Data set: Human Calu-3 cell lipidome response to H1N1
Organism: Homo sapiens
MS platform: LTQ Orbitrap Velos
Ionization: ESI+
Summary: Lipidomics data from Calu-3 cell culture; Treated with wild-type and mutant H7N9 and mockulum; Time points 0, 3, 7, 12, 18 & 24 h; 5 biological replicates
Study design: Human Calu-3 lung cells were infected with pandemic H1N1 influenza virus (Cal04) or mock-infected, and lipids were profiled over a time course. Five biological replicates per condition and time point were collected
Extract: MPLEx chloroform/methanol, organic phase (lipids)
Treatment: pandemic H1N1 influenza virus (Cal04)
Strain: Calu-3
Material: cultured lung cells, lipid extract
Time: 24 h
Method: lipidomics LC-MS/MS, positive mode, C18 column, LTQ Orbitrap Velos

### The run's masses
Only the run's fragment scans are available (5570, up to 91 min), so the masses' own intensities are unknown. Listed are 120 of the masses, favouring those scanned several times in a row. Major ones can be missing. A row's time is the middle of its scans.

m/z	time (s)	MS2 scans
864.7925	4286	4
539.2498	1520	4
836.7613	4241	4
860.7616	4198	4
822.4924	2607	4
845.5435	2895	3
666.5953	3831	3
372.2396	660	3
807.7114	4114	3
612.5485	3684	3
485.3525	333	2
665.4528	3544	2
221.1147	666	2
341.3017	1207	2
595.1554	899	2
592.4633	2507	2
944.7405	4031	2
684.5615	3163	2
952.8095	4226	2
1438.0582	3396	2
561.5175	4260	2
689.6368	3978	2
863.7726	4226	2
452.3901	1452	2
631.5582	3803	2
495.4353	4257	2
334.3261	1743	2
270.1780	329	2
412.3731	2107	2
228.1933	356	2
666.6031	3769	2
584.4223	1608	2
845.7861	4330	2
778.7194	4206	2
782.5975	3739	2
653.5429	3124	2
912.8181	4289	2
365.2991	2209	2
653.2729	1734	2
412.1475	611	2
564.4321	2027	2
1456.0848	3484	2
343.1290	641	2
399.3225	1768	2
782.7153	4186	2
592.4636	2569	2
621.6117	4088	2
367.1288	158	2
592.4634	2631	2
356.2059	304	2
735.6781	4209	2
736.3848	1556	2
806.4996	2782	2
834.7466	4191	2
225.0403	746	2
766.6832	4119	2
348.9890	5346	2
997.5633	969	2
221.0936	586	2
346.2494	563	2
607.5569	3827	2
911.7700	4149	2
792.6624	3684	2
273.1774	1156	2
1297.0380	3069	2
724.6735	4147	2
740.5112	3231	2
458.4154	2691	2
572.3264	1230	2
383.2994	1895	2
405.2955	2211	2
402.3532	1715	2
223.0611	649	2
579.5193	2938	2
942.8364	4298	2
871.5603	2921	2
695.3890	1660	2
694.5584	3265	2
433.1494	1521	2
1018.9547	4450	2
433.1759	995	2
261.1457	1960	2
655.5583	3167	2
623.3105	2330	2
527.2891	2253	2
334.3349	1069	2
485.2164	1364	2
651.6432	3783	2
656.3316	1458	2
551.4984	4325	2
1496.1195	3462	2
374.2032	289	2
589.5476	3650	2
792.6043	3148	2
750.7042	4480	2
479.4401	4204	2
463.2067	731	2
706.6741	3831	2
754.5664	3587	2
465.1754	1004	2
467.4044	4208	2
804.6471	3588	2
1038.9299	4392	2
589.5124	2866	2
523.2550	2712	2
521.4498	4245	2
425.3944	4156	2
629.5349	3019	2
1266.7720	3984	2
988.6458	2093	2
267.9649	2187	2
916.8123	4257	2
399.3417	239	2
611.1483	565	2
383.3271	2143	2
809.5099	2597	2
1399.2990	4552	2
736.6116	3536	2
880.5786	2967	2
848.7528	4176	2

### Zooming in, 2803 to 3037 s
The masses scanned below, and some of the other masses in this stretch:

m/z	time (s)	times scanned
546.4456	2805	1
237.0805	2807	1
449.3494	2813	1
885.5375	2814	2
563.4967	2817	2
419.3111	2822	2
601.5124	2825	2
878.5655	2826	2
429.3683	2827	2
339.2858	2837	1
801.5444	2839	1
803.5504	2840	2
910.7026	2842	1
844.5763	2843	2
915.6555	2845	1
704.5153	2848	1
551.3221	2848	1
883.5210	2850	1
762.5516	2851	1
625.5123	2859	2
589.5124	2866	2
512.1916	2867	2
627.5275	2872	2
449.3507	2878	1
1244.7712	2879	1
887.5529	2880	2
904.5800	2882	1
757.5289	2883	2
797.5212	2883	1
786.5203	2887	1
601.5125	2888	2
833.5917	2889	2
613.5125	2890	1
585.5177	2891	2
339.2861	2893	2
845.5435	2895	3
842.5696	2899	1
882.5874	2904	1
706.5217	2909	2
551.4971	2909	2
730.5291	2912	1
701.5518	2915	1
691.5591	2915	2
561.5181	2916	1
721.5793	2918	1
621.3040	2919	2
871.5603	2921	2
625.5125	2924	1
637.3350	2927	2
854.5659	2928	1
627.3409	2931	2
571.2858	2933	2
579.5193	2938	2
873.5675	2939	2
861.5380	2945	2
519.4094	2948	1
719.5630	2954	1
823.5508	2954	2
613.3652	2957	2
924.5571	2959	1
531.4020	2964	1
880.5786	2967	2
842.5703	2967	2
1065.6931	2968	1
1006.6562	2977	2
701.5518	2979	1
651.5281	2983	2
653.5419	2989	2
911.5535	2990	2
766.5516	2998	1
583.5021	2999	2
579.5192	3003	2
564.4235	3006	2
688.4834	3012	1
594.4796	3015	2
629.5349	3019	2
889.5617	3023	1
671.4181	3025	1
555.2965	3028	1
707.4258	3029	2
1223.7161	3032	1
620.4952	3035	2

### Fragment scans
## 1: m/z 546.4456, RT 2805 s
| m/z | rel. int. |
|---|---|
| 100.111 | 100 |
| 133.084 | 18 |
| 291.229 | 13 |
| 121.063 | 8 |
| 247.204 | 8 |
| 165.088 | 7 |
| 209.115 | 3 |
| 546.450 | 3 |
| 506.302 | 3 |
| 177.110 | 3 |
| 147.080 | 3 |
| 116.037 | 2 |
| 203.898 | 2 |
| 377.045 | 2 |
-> Tentative formulas, best first: C34H60NO4+ 0.51. If C34H60NO4+: assigned ions: 291.229 C19H31O2+, 121.063 C8H9O+. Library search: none.

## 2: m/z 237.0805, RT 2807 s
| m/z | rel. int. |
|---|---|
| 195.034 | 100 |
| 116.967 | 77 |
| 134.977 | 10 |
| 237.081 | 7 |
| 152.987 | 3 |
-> Likely inorganic or metal-containing ion.

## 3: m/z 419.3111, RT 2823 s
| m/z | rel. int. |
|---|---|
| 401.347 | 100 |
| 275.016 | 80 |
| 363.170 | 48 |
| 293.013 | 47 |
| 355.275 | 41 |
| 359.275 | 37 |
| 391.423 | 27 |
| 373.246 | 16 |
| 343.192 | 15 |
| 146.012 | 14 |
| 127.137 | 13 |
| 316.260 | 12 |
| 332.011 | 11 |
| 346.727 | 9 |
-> Composition C26H43O4+; not identified further. A better scan would help confirm this. Much of the strong signal is not assigned to this ion.

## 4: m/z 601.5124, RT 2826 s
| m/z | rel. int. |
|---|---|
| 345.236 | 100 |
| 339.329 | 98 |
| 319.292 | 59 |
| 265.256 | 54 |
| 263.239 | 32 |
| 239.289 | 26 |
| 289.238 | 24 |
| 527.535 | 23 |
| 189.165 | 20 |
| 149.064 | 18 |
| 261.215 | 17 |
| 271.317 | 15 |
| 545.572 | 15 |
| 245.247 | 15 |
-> Ion formula probably C39H69O4+. A better scan would help confirm this.

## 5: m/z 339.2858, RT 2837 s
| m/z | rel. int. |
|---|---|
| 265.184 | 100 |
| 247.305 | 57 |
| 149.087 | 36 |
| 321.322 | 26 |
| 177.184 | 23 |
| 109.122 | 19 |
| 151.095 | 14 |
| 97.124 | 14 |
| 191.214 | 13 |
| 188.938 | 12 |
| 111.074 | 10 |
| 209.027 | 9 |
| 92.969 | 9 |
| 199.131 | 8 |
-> Ion formula probably C21H39O3+. A better scan would help confirm this. Much of the strong signal is not assigned to this ion.

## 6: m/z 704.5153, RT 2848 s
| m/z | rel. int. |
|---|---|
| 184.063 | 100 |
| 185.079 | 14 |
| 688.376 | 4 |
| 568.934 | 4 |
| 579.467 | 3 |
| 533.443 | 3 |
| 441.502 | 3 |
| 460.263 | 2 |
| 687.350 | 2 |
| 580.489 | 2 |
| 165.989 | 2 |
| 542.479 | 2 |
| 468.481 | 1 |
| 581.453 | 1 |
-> Ion formula probably C38H75NO8P+.
Peaks: m/z 185.079 C9H13O4+

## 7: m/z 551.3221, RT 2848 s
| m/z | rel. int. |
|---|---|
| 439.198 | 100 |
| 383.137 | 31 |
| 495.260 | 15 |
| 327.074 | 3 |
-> [M+H]+ of C34H47O4P; best candidate, uncertain: bis(2,4-ditert-butylphenyl) phenyl phosphate, CC(C)(C)c1ccc(OP(=O)(Oc2ccccc2)Oc2ccc(C(C)(C)C)cc2C(C)(C)C)c(C(C)(C)C)c1.
Candidates for C34H47O4P [M+H]+, with the chance of each: 0.55 bis(2,4-ditert-butylphenyl) phenyl phosphate, CC(C)(C)c1ccc(OP(=O)(Oc2ccccc2)Oc2ccc(C(C)(C)C)cc2C(C)(C)C)c(C(C)(C)C)c1 | 0.45 not listed
Peaks: m/z 383.137 C22H24O4P+ | m/z 439.198 C26H32O4P+ | m/z 495.260 C30H40O4P+ loss of C4H8

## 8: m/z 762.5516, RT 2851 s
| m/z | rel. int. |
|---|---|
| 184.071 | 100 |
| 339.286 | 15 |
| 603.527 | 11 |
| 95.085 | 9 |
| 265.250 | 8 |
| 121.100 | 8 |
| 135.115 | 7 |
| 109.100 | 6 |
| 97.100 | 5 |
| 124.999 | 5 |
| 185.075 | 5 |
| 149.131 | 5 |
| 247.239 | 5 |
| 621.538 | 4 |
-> Low-mass fragments fit 135.115 C10H15+, 121.100 C9H13+, 109.100 C8H13+, 97.100 C7H13+, 95.085 C7H11+. Formula: undetermined. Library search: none.

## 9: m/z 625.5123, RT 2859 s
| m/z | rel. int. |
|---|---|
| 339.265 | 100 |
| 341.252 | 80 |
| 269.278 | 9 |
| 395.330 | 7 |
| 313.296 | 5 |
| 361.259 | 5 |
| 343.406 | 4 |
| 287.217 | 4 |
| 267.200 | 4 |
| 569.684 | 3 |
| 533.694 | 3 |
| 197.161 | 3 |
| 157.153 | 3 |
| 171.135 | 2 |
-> Ion formula probably C41H69O4+. A better scan would help confirm this.
Peaks: m/z 339.265 C24H35O+

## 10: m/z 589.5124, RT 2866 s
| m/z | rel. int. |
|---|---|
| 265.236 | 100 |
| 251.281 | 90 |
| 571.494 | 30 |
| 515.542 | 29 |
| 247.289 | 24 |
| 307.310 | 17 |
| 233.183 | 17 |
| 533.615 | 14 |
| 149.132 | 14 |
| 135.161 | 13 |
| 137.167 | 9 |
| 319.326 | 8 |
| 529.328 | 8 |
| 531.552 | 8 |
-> Composition C38H69O4+; not identified further. A better scan would help confirm this. Much of the strong signal is not assigned to this ion.

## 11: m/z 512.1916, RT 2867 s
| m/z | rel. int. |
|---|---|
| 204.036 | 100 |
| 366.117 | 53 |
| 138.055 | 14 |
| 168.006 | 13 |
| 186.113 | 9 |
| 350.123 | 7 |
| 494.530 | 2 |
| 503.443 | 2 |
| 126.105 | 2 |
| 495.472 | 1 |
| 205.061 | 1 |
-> Composition C20H34NO14+; not identified further. A better scan would help confirm this.

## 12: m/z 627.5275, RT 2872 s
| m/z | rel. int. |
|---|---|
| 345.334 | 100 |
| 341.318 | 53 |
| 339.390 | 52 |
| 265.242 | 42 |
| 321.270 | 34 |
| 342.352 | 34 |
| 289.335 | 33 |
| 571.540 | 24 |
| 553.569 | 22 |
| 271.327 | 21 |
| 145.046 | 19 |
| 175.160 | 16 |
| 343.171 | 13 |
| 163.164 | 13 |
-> Composition C41H71O4+; not identified further. A better scan would help confirm this.

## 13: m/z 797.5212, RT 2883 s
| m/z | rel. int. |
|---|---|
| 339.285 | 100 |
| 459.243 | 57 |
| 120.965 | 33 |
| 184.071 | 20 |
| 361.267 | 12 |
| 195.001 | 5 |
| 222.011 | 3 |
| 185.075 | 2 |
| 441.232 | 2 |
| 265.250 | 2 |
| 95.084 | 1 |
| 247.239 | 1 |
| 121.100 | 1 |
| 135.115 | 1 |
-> Ion formula probably C42H79NaO10P+.
Peaks: m/z 195.001 C3H9NaO6P+ | m/z 339.285 C21H39O3+ | m/z 361.267 C21H38NaO3+ | m/z 459.243 C21H41NaO7P+

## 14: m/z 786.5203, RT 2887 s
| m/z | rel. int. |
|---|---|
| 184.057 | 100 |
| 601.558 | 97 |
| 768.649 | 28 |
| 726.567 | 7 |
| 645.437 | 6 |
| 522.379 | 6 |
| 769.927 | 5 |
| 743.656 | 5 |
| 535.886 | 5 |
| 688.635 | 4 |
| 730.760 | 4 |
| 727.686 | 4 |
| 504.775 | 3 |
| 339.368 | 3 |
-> Ion formula probably C42H77NO10P+.

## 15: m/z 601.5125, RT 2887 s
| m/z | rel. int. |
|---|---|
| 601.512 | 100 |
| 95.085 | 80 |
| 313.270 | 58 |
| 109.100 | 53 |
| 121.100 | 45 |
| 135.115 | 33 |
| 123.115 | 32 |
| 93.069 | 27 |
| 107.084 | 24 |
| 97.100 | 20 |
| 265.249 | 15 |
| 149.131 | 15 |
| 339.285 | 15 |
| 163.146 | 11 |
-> Ion formula probably C39H69O4+.
Peaks: m/z 93.069 C7H9+ | m/z 95.085 C7H11+ | m/z 97.100 C7H13+ | m/z 107.084 C8H11+ | m/z 109.100 C8H13+ | m/z 121.100 C9H13+ | m/z 123.115 C9H15+ | m/z 135.115 C10H15+ | m/z 149.131 C11H17+ | m/z 163.146 C12H19+ | m/z 265.249 C18H33O+ | m/z 313.270 C19H37O3+ | m/z 339.285 C21H39O3+ | m/z 601.512 C39H69O4+ (precursor)

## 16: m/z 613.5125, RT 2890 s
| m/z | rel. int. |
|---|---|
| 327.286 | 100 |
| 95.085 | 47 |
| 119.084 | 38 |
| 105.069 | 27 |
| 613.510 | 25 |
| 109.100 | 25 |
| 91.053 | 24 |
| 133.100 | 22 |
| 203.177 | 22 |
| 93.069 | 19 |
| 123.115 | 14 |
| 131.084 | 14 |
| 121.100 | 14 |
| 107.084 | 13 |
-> Ion formula probably C40H69O4+.
Peaks: m/z 91.053 C7H7+ | m/z 93.069 C7H9+ | m/z 95.085 C7H11+ | m/z 105.069 C8H9+ | m/z 107.084 C8H11+ | m/z 109.100 C8H13+ | m/z 119.084 C9H11+ | m/z 121.100 C9H13+ | m/z 123.115 C9H15+ | m/z 131.084 C10H11+ | m/z 133.100 C10H13+ | m/z 203.177 C15H23+ | m/z 327.286 C20H39O3+ | m/z 613.510 C40H69O4+ (precursor)

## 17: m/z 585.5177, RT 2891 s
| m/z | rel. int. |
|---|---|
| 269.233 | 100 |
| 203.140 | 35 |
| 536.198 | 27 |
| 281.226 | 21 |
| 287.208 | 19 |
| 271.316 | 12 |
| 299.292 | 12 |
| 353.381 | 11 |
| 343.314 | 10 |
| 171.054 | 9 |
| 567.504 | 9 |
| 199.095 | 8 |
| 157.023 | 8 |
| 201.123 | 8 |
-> Ion formula probably C39H69O3+. A better scan would help confirm this. Much of the strong signal is not assigned to this ion.

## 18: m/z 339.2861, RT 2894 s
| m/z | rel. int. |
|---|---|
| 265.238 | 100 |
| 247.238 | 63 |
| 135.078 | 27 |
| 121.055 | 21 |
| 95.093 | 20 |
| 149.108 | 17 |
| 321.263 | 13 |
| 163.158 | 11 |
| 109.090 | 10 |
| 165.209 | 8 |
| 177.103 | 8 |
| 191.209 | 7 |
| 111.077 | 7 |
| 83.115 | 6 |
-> Composition C21H39O3+; not identified further. A better scan would help confirm this. Much of the strong signal is not assigned to this ion.

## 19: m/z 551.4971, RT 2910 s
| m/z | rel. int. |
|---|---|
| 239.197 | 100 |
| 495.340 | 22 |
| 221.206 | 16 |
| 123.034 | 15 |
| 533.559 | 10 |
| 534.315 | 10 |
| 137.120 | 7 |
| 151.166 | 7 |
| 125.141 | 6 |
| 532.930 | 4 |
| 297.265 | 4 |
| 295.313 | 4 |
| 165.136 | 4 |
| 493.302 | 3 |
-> Composition C35H67O4+; not identified further. Class: Glycerolipids. A better scan would help confirm this.
Peaks: m/z 239.197 C15H27O2+

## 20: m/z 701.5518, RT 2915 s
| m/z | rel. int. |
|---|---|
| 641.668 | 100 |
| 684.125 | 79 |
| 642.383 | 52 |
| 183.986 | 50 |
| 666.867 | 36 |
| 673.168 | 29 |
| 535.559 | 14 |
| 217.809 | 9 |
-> Composition C39H78N2O6P+; not identified further. A better scan would help confirm this.

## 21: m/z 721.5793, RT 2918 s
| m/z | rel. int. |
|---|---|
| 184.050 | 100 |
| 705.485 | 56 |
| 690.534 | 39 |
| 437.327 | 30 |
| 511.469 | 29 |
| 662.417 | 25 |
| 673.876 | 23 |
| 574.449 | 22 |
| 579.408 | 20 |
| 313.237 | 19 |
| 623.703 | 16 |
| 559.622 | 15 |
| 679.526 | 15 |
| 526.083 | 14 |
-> Ion formula probably C39H82N2O7P+. A better scan would help confirm this.

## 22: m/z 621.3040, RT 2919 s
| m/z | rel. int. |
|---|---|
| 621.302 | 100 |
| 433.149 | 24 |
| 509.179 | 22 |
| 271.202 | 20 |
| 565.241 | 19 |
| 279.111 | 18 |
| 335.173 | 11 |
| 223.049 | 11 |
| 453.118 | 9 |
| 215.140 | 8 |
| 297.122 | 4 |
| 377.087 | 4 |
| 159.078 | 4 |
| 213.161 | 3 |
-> Ion formula probably C33H51O7P2+. A better scan would help confirm this.
Peaks: m/z 159.078 C11H11O+ | m/z 213.161 C16H21+ | m/z 215.140 C15H19O+ | m/z 223.049 C11H12O3P+ | m/z 271.202 C19H27O+ | m/z 279.111 C15H20O3P+ | m/z 297.122 C15H22O4P+ | m/z 335.173 C19H28O3P+ | m/z 377.087 C15H23O7P2+ | m/z 433.149 C19H31O7P2+ | m/z 453.118 C21H27O7P2+ | m/z 509.179 C25H35O7P2+ | m/z 565.241 C29H43O7P2+ loss of C4H8 | m/z 621.302 C33H51O7P2+ (precursor)

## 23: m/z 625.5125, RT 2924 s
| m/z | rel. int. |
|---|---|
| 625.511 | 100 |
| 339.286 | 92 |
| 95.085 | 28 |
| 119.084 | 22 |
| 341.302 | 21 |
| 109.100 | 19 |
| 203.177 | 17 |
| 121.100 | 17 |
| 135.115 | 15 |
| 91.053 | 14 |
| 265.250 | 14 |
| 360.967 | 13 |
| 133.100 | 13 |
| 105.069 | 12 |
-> Ion formula probably C41H69O4+.
Peaks: m/z 91.053 C7H7+ | m/z 95.085 C7H11+ | m/z 105.069 C8H9+ | m/z 109.100 C8H13+ | m/z 119.084 C9H11+ | m/z 121.100 C9H13+ | m/z 133.100 C10H13+ | m/z 135.115 C10H15+ | m/z 203.177 C15H23+ | m/z 265.250 C18H33O+ | m/z 339.286 C21H39O3+ | m/z 341.302 C21H41O3+ | m/z 625.511 C41H69O4+ (precursor)

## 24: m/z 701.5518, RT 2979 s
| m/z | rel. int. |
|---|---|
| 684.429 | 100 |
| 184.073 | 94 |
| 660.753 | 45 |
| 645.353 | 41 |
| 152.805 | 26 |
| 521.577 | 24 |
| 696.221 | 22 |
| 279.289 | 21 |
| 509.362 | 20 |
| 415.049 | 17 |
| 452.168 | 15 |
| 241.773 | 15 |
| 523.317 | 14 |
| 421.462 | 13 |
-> Ion formula probably C39H78N2O6P+. Much of the strong signal is not assigned to this ion.

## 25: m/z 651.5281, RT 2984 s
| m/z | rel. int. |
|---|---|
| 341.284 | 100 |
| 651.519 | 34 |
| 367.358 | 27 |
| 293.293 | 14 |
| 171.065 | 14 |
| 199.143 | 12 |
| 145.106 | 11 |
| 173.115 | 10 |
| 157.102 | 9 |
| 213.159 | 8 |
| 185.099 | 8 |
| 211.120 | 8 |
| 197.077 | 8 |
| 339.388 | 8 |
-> Composition C43H71O4+; not identified further. A better scan would help confirm this.

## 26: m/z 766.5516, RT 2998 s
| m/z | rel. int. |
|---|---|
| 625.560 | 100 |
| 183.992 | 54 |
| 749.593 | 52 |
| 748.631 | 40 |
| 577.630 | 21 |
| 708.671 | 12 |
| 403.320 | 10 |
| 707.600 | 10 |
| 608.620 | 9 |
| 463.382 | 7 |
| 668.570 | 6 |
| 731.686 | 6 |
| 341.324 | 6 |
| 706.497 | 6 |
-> Ion formula probably C40H81NO10P+.
Peaks: m/z 625.560 C39H78O3P+

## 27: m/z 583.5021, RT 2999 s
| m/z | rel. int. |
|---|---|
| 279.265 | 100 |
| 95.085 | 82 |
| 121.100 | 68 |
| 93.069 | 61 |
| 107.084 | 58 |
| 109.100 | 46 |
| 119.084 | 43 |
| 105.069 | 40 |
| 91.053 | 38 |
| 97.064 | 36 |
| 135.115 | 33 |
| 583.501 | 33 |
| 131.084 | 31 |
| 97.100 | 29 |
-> Ion formula probably C39H67O3+.
Peaks: m/z 91.053 C7H7+ | m/z 93.069 C7H9+ | m/z 95.085 C7H11+ | m/z 97.064 C6H9O+ | m/z 97.100 C7H13+ | m/z 105.069 C8H9+ | m/z 107.084 C8H11+ | m/z 109.100 C8H13+ | m/z 119.084 C9H11+ | m/z 121.100 C9H13+ | m/z 131.084 C10H11+ | m/z 135.115 C10H15+ | m/z 279.265 C19H35O+ | m/z 583.501 C39H67O3+ (precursor)

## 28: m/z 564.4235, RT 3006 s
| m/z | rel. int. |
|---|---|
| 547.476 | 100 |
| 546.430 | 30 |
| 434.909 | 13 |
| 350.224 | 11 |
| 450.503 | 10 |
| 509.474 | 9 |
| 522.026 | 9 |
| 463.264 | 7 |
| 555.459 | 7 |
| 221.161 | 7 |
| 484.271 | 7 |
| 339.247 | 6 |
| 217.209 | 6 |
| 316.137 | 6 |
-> Composition C30H62NO6S+; not identified further. A better scan would help confirm this.

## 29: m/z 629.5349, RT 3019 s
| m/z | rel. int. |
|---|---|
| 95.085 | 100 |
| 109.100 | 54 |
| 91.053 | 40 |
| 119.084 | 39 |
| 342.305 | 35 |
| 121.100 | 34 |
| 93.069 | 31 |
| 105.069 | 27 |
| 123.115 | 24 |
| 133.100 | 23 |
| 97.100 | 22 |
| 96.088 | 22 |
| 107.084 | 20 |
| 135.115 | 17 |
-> Tentative formulas, best first: C43H69N2O+ 0.70. If C43H69N2O+: assigned product ions: 135.115 C10H15+, 133.100 C10H13+, 123.115 C9H15+, 121.100 C9H13+, 119.084 C9H11+, 109.100 C8H13+, 107.084 C8H11+, 105.069 C8H9+, 97.100 C7H13+, 95.085 C7H11+, 93.069 C7H9+, 91.053 C7H7+. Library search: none.

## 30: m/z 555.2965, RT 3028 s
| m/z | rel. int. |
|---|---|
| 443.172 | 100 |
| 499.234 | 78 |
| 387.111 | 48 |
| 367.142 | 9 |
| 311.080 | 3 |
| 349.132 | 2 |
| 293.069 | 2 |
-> Likely formula C36H43O3P ([M+H]+, ion C36H44O3P+). Class: Benzene and substituted derivatives.
Peaks: m/z 367.142 C22H24O3P+ | m/z 387.111 C24H20O3P+ | m/z 443.172 C28H28O3P+ | m/z 499.234 C32H36O3P+ loss of C4H8

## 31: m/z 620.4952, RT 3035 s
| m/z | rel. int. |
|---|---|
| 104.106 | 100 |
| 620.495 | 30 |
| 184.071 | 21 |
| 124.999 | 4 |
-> [M+H]+ of LPC O-26:1, C34H70NO6P.
Peaks: m/z 104.106 C5H14NO+ | m/z 124.999 C2H6O4P+ | m/z 184.071 C5H15NO4P+ | m/z 620.495 C34H71NO6P+ (precursor)

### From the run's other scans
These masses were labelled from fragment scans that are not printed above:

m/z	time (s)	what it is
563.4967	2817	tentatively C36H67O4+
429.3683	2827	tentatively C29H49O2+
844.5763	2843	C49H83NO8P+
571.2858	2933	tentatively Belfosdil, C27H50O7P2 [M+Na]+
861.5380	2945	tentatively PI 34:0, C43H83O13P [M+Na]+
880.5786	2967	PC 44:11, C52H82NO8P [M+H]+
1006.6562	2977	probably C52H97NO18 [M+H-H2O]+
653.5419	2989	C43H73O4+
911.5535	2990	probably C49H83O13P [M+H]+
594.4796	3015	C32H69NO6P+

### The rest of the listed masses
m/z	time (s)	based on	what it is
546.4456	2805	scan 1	no label
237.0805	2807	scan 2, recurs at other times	probably an inorganic or metal-containing ion (perhaps background, or a peak's tail)
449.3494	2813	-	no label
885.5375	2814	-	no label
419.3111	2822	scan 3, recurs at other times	probably C26H43O4+ (the spectrum may be mixed) (perhaps background, or a peak's tail)
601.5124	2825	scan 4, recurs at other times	tentatively C39H69O4+ (perhaps background, or a peak's tail)
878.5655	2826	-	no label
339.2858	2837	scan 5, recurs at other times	tentatively C21H39O3+ (the spectrum may be mixed) (perhaps background, or a peak's tail)
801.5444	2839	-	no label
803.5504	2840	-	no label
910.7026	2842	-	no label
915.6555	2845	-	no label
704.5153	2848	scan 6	tentatively C38H75NO8P+
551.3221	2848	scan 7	tentatively bis(2,4-ditert-butylphenyl) phenyl phosphate, C34H47O4P [M+H]+, usually a lab contaminant
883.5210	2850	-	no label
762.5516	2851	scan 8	no label
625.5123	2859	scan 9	tentatively C41H69O4+
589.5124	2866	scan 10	probably C38H69O4+ (the spectrum may be mixed)
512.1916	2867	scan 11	probably C20H34NO14+
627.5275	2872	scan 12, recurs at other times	probably C41H71O4+ (perhaps background, or a peak's tail)
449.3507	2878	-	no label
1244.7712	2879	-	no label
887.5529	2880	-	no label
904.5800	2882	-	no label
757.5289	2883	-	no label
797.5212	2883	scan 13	tentatively C42H79NaO10P+
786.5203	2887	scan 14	tentatively C42H77NO10P+
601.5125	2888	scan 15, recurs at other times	tentatively C39H69O4+ (perhaps background, or a peak's tail)
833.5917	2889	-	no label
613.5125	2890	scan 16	tentatively C40H69O4+
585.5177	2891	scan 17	tentatively C39H69O3+ (the spectrum may be mixed)
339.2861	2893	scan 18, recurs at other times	probably C21H39O3+ (the spectrum may be mixed) (perhaps background, or a peak's tail)
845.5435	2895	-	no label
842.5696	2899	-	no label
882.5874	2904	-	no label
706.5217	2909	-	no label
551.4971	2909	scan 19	probably C35H67O4+
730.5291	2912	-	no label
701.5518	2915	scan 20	probably C39H78N2O6P+
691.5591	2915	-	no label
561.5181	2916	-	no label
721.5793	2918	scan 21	tentatively C39H82N2O7P+
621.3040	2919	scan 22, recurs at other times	tentatively C33H51O7P2+ (perhaps background, or a peak's tail)
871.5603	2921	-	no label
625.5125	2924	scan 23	tentatively C41H69O4+
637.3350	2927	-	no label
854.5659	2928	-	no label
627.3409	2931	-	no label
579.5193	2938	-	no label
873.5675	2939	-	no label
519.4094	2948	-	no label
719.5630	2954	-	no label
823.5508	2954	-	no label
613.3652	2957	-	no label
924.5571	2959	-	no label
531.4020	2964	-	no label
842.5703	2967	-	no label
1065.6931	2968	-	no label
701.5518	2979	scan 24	tentatively C39H78N2O6P+ (the spectrum may be mixed)
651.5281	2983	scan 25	probably C43H71O4+
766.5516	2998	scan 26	tentatively C40H81NO10P+
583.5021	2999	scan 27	tentatively C39H67O3+
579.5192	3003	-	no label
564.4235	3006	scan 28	probably C30H62NO6S+
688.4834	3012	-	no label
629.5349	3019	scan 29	no label
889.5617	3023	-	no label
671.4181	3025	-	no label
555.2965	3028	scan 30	probably C36H43O3P [M+H]+
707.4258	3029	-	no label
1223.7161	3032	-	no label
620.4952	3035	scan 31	LPC O-26:1, C34H70NO6P [M+H]+